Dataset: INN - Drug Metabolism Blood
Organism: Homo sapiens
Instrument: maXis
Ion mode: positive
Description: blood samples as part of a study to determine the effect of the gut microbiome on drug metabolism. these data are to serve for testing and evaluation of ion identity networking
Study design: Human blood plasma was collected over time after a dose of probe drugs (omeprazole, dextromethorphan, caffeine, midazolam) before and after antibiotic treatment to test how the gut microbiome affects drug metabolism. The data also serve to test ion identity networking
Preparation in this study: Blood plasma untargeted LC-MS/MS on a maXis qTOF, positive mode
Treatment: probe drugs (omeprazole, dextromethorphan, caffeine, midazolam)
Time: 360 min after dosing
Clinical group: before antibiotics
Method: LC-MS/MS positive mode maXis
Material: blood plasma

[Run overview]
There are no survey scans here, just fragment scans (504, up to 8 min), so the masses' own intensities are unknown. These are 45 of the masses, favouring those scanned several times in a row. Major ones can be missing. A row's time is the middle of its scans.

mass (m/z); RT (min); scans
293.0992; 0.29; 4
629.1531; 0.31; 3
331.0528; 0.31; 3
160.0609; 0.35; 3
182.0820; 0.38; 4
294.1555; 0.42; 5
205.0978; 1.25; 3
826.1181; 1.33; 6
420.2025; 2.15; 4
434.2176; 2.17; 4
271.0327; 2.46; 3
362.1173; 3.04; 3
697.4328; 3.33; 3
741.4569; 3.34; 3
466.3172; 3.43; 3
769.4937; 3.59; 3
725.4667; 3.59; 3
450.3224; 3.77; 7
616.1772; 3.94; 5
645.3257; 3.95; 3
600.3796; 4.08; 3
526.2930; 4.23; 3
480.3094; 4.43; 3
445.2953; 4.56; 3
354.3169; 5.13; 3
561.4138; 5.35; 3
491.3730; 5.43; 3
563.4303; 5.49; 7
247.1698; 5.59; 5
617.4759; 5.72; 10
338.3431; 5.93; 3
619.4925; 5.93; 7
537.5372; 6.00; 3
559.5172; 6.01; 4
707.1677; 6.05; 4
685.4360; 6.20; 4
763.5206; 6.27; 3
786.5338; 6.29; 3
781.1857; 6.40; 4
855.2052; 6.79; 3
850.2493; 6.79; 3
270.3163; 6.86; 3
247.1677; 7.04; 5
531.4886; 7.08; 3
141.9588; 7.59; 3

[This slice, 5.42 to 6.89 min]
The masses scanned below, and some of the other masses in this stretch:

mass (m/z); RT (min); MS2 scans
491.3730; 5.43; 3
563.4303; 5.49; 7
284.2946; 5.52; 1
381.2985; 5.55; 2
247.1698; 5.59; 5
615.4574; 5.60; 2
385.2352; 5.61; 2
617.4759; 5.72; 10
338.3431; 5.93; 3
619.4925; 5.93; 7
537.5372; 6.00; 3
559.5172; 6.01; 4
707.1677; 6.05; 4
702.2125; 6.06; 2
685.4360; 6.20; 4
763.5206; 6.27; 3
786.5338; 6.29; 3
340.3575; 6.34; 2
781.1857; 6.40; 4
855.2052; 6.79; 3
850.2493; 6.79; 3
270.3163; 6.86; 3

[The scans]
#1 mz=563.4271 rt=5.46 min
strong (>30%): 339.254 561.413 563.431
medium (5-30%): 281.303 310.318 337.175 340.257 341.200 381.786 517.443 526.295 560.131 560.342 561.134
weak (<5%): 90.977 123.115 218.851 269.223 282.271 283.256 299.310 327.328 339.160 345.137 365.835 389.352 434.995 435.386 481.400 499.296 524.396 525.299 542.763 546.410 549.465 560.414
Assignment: Ion formula probably C32H60NaO6+. This scan alone may not settle the call.

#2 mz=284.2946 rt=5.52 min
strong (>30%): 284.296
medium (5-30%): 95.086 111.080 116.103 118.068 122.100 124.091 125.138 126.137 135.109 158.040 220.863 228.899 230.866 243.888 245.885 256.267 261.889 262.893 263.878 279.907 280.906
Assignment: Ion formula probably C18H38NO+. This scan alone may not settle the call.

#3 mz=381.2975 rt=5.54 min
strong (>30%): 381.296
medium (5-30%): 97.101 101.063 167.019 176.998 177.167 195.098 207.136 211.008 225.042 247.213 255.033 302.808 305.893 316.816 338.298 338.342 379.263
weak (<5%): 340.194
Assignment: Composition C21H42NaO4+; not identified further. This ion alone may not settle the call.

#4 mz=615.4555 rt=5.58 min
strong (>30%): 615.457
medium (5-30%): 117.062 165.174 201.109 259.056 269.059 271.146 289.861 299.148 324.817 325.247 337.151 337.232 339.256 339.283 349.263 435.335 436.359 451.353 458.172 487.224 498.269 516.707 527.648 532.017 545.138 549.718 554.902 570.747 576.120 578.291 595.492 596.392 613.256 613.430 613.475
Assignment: Ion formula probably C36H64NaO6+. This scan alone may not settle the call.

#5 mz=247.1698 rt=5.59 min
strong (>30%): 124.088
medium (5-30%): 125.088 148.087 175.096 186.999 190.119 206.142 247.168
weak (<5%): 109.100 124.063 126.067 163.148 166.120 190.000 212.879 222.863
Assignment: Ion formula probably C16H23O2+.
Assigned peaks:
m/z 247.168 C16H23O2+ precursor
m/z 163.148 C12H19+ (C4H4O2 lost)
m/z 109.100 C8H13+

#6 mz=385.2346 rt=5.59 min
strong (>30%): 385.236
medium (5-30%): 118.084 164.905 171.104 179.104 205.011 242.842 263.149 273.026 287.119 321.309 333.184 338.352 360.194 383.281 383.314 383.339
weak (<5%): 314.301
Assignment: Ion formula probably C22H34NaO4+. This scan alone may not settle the call.

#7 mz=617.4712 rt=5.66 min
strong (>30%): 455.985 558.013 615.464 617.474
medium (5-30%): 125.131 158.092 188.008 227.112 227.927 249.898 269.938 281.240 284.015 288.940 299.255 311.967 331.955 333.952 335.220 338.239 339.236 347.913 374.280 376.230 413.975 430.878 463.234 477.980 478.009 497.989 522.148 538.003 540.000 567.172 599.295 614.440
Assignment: Ion formula probably C36H66NaO6+. This scan alone may not settle the call.

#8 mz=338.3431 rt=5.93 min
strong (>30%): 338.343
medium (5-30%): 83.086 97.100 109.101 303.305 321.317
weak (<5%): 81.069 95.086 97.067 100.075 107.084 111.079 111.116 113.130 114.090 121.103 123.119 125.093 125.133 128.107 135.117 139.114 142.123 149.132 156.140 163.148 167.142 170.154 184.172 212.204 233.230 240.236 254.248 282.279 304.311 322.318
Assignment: FA 22:1 amide, C22H43NO, [M+H]+ (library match).
Assigned peaks:
m/z 338.343 C22H44NO+ precursor
m/z 321.317 C22H41O+ (NH3 lost)
m/z 303.305 C22H39+ (H2O + NH3 lost)
m/z 282.279 C18H36NO+ (C4H8 lost)
m/z 254.248 C16H32NO+ (C6H12 lost)
m/z 184.172 C11H22NO+
m/z 170.154 C10H20NO+
m/z 163.148 C12H19+
m/z 156.140 C9H18NO+
m/z 149.132 C11H17+
m/z 142.123 C8H16NO+
m/z 135.117 C10H15+
m/z 128.107 C7H14NO+
m/z 125.133 C9H17+
m/z 123.119 C9H15+
m/z 121.103 C9H13+
m/z 114.090 C6H12NO+
m/z 111.116 C8H15+
m/z 111.079 C7H11O+
m/z 109.101 C8H13+
m/z 107.084 C8H11+
m/z 100.075 C5H10NO+
m/z 97.100 C7H13+
m/z 97.067 C6H9O+
m/z 95.086 C7H11+
m/z 83.086 C6H11+
m/z 81.069 C6H9+

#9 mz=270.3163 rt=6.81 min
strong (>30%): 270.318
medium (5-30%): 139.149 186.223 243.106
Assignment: Composition C18H40N+; not identified further. Likely class: Organonitrogen compounds.
Assigned peaks:
m/z 270.318 C18H40N+ precursor
m/z 186.223 C12H28N+ (C6H12 lost)
m/z 139.149 C10H19+

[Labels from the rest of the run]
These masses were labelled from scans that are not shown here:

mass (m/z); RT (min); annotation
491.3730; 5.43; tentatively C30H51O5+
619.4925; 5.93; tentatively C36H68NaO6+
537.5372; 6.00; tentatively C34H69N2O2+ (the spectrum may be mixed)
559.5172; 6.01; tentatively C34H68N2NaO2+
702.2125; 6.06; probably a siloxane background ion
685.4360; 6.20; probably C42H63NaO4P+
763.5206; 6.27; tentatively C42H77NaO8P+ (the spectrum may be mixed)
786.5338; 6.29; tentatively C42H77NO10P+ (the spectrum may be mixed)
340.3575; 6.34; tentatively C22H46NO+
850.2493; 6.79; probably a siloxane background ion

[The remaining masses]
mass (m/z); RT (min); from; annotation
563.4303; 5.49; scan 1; tentatively C32H60NaO6+
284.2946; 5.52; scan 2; tentatively C18H38NO+
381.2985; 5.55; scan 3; probably C21H42NaO4+
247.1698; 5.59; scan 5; tentatively C16H23O2+
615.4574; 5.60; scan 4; tentatively C36H64NaO6+
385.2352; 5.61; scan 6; tentatively C22H34NaO4+
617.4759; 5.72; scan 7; tentatively C36H66NaO6+
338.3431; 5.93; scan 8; putatively FA 22:1 amide, C22H43NO [M+H]+, usually a lab contaminant
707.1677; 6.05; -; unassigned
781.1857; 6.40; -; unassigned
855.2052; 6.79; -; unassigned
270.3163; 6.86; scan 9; C18H40N+